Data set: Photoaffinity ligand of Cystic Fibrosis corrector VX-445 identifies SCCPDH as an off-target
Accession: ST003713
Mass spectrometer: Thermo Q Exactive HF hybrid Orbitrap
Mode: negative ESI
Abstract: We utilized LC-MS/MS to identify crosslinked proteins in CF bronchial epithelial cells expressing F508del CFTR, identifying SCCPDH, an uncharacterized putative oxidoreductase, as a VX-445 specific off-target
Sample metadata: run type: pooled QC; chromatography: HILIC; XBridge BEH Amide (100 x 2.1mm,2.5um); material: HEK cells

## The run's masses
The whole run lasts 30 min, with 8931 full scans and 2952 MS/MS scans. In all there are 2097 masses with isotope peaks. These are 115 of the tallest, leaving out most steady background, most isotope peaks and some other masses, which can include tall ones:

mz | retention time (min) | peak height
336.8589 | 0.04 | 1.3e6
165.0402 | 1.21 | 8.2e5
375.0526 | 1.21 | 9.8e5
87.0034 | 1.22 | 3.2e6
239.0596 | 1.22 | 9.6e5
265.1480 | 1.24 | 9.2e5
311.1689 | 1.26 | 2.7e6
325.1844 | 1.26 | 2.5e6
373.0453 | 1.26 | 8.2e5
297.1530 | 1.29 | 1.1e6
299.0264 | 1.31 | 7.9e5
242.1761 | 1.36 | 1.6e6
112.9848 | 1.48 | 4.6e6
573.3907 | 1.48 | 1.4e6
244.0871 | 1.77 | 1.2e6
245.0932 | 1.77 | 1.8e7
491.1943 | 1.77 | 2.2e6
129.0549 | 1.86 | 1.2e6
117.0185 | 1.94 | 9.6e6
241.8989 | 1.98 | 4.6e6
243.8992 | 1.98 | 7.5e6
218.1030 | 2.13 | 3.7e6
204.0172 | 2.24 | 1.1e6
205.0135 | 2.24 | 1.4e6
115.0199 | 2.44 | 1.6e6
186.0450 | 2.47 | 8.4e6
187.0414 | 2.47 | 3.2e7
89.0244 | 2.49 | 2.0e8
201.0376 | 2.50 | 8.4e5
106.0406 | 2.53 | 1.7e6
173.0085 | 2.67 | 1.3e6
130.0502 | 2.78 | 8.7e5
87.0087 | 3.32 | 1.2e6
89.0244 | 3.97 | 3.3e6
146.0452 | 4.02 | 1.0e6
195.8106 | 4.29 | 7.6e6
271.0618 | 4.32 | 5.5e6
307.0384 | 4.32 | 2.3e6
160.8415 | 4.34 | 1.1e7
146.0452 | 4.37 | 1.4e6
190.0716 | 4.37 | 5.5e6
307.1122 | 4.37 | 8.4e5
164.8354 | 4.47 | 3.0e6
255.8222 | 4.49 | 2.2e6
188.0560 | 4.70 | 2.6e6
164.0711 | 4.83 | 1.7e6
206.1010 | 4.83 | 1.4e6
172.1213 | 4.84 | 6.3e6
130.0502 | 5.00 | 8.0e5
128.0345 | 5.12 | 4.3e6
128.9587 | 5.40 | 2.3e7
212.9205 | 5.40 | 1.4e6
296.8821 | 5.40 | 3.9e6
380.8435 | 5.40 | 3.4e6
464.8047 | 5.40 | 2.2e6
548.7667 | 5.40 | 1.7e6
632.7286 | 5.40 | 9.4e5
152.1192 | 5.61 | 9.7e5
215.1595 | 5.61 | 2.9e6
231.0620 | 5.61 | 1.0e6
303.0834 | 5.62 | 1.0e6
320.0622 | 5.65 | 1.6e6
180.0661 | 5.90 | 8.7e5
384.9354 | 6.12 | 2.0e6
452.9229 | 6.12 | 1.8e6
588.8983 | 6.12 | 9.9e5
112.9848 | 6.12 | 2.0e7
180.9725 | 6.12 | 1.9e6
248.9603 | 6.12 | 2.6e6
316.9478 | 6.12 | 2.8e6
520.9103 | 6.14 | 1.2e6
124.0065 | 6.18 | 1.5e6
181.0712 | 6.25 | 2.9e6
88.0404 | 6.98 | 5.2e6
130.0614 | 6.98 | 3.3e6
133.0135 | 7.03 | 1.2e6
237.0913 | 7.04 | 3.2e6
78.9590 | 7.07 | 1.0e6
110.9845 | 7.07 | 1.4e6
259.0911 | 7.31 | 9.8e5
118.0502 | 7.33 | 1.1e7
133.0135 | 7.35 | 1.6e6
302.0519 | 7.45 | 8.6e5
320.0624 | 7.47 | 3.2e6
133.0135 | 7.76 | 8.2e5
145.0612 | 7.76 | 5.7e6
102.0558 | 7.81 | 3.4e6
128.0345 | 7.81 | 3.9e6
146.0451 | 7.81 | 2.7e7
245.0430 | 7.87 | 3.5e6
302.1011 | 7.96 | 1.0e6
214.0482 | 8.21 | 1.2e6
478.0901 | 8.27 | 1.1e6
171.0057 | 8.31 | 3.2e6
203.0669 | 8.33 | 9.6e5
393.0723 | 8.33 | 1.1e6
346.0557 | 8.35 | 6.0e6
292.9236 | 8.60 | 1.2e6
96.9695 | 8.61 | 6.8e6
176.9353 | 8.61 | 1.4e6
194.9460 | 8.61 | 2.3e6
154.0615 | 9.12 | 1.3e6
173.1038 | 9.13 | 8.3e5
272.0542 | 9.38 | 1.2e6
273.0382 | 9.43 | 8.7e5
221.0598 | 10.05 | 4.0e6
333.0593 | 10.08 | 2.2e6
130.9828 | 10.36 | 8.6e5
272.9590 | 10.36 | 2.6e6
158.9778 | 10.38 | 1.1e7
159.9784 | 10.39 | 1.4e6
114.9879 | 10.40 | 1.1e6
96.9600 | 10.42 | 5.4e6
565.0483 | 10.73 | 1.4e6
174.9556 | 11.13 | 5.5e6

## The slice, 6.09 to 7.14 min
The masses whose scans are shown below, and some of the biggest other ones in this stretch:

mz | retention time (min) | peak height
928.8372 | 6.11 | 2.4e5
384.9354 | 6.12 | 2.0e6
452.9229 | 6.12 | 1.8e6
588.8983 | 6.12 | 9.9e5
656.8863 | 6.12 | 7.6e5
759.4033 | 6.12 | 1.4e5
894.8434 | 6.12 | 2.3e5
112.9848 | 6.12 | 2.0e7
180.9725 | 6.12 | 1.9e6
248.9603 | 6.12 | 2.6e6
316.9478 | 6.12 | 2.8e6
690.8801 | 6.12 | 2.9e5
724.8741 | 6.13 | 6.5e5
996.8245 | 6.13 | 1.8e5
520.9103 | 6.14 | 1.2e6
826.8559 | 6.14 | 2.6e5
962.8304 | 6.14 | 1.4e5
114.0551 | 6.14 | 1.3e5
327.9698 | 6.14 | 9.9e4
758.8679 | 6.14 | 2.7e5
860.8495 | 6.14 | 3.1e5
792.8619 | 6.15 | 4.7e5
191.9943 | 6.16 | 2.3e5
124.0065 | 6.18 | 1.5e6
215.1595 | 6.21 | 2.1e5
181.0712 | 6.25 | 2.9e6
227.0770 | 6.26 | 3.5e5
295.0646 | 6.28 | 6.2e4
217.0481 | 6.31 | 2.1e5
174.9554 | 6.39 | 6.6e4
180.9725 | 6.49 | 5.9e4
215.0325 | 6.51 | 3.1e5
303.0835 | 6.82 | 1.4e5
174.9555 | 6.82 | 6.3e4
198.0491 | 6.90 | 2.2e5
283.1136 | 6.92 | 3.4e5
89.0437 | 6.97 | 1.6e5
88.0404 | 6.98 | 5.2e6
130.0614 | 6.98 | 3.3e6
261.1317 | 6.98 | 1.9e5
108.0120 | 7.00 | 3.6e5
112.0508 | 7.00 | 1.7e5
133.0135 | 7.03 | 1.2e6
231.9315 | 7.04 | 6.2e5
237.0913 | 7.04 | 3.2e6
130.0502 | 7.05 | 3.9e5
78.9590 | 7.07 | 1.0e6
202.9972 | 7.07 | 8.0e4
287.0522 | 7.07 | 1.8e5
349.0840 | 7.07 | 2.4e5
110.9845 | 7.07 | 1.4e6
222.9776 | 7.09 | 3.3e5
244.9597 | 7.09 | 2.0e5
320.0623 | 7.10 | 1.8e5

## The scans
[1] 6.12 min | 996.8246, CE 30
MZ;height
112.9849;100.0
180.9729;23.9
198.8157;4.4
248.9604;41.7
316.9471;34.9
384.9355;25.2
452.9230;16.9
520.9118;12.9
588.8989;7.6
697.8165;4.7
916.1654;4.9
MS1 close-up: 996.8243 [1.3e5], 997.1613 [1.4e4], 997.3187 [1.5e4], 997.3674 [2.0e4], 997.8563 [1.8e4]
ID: Likely salt cluster ion: C15H11O26F6Na12-.

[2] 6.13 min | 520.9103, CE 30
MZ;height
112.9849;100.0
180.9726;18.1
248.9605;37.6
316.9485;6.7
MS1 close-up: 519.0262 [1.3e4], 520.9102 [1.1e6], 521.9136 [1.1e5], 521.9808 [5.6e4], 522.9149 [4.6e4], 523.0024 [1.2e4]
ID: Reads as inorganic or metal-containing ion.

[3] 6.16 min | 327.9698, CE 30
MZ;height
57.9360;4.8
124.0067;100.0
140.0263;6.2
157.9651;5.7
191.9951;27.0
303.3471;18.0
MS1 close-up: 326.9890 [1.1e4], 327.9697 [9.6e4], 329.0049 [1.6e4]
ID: Formula candidates: C10H6N3O6S2- 0.61. If right, neutral C10H7N3O6S2, [M-H]-.

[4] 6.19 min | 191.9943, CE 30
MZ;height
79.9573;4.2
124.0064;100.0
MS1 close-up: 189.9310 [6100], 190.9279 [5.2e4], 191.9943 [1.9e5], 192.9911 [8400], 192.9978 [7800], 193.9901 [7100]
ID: C3H7NNaO5S-; most likely C2H7NO3S as [M-H+HCOONa]-. No structure assigned. This ion alone may not settle the call.
Fragment ions:
124.0064 C2H6NO3S- (CHNaO2 lost)

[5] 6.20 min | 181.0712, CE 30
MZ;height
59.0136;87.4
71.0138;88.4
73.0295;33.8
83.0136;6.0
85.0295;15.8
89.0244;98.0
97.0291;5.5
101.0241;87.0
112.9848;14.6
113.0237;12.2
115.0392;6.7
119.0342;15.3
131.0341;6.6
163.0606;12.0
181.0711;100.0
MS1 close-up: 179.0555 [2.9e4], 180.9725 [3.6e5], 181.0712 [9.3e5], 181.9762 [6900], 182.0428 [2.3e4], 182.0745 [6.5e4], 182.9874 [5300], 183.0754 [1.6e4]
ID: Tentative: Mannitol (C6H14O6, [M-H]-), C(O)C(O)C(O)C(O)C(O)CO, or a close isomer. No standard was run, so an isomer is possible.
Fragment ions:
181.0711 precursor
163.0606 C6H11O5- (H2O lost)
131.0341 C5H7O4-
119.0342 C4H7O4- (C2H6O2 lost)
115.0392 C5H7O3-
113.0237 C5H5O3-
101.0241 C4H5O3-
97.0291 C5H5O2-
89.0244 C3H5O3- (C3H8O3 lost)
85.0295 C4H5O2-
83.0136 C4H3O2-
73.0295 C3H5O2-
71.0138 C3H3O2-
59.0136 C2H3O2-

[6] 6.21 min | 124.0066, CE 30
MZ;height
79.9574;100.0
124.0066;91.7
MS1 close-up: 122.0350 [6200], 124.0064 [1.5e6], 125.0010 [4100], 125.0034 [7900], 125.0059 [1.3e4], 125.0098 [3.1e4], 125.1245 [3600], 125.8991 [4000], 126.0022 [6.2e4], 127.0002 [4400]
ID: Elutes with scan 4, and together they fit one molecule, C2H7NO3S, as [M-H+HCOONa]- there and [M-H]- here. Going by this scan only: Reads as inorganic or metal-containing ion.

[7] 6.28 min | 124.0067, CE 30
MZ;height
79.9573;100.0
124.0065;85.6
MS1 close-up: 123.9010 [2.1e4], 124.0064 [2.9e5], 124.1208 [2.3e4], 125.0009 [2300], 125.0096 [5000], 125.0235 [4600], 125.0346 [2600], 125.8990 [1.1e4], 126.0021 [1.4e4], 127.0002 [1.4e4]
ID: Appears at about the same time as scan 4, and together they fit one molecule, C2H7NO3S, as [M-H+HCOONa]- there and [M-H]- here. C2H7NO3S, seen as [M-H]-; assigned to Taurine, NCCS(=O)(=O)O. Likely class: Organic sulfonic acids and derivatives.
Ranked candidates for C2H7NO3S [M-H]-:
Taurine, NCCS(=O)(=O)O, p=0.93
other, p=0.07

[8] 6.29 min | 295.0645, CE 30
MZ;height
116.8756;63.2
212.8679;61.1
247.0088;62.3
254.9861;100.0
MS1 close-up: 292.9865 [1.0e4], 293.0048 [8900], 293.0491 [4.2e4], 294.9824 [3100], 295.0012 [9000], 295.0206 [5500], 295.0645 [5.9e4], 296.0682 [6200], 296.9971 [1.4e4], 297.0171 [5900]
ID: Comes out with scan 5, and together they fit one molecule, C6H14O6, as [M-H]- there and [M+CF3COO]- here. Going by this scan only: The ion is C8H16NaO10-. This ion alone may not settle the call. Much of the strong signal is not assigned to this ion.

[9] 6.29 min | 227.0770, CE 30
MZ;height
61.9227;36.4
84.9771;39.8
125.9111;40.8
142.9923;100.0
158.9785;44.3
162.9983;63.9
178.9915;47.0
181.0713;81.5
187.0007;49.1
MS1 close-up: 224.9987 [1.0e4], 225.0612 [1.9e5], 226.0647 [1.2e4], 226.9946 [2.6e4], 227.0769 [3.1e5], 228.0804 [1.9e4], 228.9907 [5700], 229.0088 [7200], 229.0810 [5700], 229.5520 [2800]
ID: Elutes with scan 5, and the two masses fit one molecule, C6H14O6, as [M-H]- there and [M+HCOO]- here. The ion is then C7H15O8-.

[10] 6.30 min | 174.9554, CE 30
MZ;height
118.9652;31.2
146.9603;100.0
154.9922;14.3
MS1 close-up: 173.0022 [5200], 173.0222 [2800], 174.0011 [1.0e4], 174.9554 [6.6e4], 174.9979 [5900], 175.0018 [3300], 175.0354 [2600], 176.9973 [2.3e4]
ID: Reads as inorganic or metal-containing ion.

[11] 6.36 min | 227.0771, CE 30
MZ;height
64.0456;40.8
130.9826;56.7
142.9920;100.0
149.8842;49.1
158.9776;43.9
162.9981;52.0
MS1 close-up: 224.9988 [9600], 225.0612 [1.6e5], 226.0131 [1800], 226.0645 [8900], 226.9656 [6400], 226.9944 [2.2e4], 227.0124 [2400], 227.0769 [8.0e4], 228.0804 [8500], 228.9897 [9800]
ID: Comes out with scan 5, and the two masses fit one molecule, C6H14O6, as [M-H]- there and [M+HCOO]- here. So this ion is probably C7H15O8-.

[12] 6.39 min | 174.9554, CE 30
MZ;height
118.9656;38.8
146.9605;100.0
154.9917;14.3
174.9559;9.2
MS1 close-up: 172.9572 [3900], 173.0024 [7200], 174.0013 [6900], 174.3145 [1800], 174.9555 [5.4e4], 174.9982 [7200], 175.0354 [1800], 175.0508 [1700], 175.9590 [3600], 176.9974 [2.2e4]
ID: Reads as inorganic or metal-containing ion.

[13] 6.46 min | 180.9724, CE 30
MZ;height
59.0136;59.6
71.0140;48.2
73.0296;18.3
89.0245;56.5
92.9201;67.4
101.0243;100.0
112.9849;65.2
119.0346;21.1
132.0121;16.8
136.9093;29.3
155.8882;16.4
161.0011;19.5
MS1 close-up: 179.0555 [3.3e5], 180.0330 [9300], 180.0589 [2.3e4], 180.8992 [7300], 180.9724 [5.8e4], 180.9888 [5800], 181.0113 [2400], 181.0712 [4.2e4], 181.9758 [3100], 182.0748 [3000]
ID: Reads as inorganic or metal-containing ion. A better scan would help confirm this. The spectrum may be mixed.

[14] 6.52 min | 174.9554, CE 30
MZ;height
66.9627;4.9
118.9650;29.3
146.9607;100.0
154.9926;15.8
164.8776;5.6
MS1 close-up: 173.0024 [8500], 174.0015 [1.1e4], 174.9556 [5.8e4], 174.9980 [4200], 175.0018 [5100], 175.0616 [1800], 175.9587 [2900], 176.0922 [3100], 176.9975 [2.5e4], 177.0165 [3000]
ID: Reads as inorganic or metal-containing ion.

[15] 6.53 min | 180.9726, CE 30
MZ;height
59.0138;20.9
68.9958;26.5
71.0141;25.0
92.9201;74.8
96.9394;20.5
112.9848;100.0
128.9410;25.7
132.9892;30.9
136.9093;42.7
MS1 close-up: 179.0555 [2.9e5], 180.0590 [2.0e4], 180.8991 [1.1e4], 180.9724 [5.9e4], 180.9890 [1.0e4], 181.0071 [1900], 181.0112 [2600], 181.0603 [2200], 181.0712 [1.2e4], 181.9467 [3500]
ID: Reads as inorganic or metal-containing ion.

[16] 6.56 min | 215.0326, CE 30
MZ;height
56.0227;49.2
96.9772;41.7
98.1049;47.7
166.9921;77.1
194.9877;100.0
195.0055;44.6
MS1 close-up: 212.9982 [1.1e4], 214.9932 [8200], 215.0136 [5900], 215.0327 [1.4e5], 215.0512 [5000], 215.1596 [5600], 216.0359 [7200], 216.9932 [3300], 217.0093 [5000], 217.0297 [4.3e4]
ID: Best ion formula, uncertain: C5H12O7P-.

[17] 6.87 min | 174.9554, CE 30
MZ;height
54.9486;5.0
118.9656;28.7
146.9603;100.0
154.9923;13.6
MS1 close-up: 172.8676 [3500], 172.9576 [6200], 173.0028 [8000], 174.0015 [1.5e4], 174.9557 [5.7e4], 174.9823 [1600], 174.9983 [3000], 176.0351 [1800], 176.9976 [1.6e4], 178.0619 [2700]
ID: Reads as inorganic or metal-containing ion.

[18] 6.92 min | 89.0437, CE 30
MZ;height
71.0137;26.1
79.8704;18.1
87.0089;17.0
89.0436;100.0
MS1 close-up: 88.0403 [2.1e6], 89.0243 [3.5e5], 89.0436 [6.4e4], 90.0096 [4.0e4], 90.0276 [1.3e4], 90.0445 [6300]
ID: Best ion formula, uncertain: C3H6NO2-. The selected precursor is its M+1 isotope peak. The spectrum may be mixed.

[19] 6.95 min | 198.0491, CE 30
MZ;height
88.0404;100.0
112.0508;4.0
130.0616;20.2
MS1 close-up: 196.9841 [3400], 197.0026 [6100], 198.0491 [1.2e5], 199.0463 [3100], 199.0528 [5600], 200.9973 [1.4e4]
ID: C5H9N3NaO4-; most likely C4H9N3O2 as [M-H+HCOONa]-. No structure assigned. This ion alone may not settle the call.
Fragment ions:
130.0616 C4H8N3O2- (CHNaO2 lost)
112.0508 C4H6N3O- (CH3NaO3 lost)
88.0404 C3H6NO2-

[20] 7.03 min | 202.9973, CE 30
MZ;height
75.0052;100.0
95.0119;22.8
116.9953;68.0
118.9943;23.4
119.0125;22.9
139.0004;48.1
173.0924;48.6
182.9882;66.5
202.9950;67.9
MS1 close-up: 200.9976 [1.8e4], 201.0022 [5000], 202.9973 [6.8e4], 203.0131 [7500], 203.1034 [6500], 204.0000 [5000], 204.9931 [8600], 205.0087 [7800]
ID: C5H3F4O4-; most likely C5H4F4O4 as [M-H]-. No structure assigned.
Fragment ions:
202.9950 precursor
139.0004 C4H2F3O2- (CHFO2 lost)
75.0052 C3HF2-
Ranked candidates for C5H4F4O4 [M-H]-:
2,2,4,4-tetrafluoropentanedioic acid, O=C(O)C(F)(F)CC(F)(F)C(=O)O, p=0.38
2,2,3,3-tetrafluoropentanedioic acid, O=C(O)CC(F)(F)C(F)(F)C(=O)O, p=0.29
2,2,3,4-tetrafluoropentanedioic acid, O=C(O)C(F)C(F)C(F)(F)C(=O)O, p=0.07
other, p=0.26

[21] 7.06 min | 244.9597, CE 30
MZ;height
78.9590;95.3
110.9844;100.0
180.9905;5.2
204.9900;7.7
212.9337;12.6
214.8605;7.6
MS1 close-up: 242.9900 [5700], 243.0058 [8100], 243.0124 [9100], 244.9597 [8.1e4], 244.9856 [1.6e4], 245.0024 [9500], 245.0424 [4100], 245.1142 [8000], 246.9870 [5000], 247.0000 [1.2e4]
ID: Reads as inorganic or metal-containing ion.

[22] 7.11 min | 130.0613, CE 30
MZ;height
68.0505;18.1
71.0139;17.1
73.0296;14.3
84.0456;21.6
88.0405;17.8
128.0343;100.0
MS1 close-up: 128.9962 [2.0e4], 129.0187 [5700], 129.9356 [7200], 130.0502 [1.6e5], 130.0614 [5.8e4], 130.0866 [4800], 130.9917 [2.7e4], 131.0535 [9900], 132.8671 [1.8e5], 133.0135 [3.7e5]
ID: C4H8N3O2-; most likely C4H9N3O2 as [M-H]-. No structure assigned. The spectrum may be mixed.

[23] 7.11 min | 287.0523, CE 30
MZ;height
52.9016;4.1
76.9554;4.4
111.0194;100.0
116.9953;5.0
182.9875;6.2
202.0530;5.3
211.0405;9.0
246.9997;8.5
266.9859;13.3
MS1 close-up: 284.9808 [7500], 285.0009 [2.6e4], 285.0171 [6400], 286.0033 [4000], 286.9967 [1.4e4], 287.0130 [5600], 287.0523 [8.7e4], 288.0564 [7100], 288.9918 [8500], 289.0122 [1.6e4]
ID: C10H11N2O8-; most likely C10H12N2O8 as [M-H]-. No structure assigned.
Fragment ions:
182.9875 C2H3N2O8-
116.9953 C2HN2O4-
111.0194 C4H3N2O2-
Ranked candidates for C10H12N2O8 [M-H]-:
Orotidine, O=C(O)c1cc(=O)[nH]c(=O)n1C1OC(CO)C(O)C1O, p=0.19
other, p=0.81

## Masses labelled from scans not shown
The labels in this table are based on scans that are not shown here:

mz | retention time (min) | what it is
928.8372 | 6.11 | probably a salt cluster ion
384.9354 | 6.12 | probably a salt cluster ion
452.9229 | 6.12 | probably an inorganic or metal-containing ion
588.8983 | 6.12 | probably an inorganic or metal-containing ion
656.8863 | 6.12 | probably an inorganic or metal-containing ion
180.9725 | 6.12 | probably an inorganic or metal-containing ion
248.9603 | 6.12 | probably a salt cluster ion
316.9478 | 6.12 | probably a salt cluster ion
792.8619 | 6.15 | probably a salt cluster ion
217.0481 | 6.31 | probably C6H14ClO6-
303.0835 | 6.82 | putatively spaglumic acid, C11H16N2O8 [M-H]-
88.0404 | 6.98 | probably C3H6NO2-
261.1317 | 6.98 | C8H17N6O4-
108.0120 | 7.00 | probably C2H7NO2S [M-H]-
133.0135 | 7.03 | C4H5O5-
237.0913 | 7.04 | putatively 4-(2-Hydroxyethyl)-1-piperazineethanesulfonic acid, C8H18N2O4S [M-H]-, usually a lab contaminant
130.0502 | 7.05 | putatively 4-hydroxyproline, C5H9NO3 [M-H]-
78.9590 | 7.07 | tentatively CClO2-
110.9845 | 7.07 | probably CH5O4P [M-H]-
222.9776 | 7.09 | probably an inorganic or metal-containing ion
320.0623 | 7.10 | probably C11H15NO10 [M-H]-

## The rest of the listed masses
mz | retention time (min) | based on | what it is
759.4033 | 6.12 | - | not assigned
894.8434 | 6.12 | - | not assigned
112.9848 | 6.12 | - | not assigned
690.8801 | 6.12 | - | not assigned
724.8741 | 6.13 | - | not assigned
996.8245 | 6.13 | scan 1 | probably a salt cluster ion
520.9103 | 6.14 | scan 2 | probably an inorganic or metal-containing ion
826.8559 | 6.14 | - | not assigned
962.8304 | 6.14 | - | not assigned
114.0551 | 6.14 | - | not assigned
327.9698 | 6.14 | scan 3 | not assigned
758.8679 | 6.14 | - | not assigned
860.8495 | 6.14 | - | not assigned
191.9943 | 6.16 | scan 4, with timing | probably [M-H+HCOONa]- of the molecule that gives 124.0065 (Taurine)
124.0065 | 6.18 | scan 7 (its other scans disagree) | Taurine, C2H7NO3S [M-H]-
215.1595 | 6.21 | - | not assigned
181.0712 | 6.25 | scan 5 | tentatively Mannitol or an isomer, C6H14O6 [M-H]-
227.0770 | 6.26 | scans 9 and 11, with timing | probably [M+HCOO]- of the molecule that gives 181.0712 (tentatively Mannitol or an isomer)
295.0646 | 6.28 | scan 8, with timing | probably C8H16NaO10- (the spectrum may be mixed), though it may just be [M+CF3COO]- of the molecule that gives 181.0712 (tentatively Mannitol or an isomer)
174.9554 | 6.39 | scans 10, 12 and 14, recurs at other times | probably an inorganic or metal-containing ion (perhaps background, or a peak's tail)
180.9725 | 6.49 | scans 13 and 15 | probably an inorganic or metal-containing ion
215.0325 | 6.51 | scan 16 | tentatively C5H12O7P-
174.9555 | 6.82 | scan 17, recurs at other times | probably an inorganic or metal-containing ion (perhaps background, or a peak's tail)
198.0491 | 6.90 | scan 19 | probably C4H9N3O2 [M-H+HCOONa]-
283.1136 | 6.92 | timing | probably [2M+Na-2H]- of the molecule that gives 198.0491 (C4H9N3O2)
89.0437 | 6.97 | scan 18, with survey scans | probably an isotope peak of 88.0404
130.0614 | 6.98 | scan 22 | probably C4H9N3O2 [M-H]- (the spectrum may be mixed)
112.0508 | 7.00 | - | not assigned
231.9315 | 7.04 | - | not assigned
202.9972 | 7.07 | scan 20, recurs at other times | probably C5H4F4O4 [M-H]- (perhaps background, or a peak's tail)
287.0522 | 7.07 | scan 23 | probably C10H12N2O8 [M-H]-
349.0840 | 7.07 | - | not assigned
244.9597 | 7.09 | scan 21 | probably an inorganic or metal-containing ion

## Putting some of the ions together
- At 6.18 min, 2 masses probably come from one molecule, Taurine (C2H7NO3S): 124.0065 [M-H]- and 191.9943 [M-H+HCOONa]-.
- At 6.25 min, 2 masses probably come from one molecule, tentatively Mannitol or an isomer (C6H14O6): 181.0712 [M-H]- and 227.0770 [M+HCOO]-.
- At 6.90 min, 2 masses probably come from one molecule, C4H9N3O2: 198.0491 [M-H+HCOONa]- and 283.1136 [2M+Na-2H]-.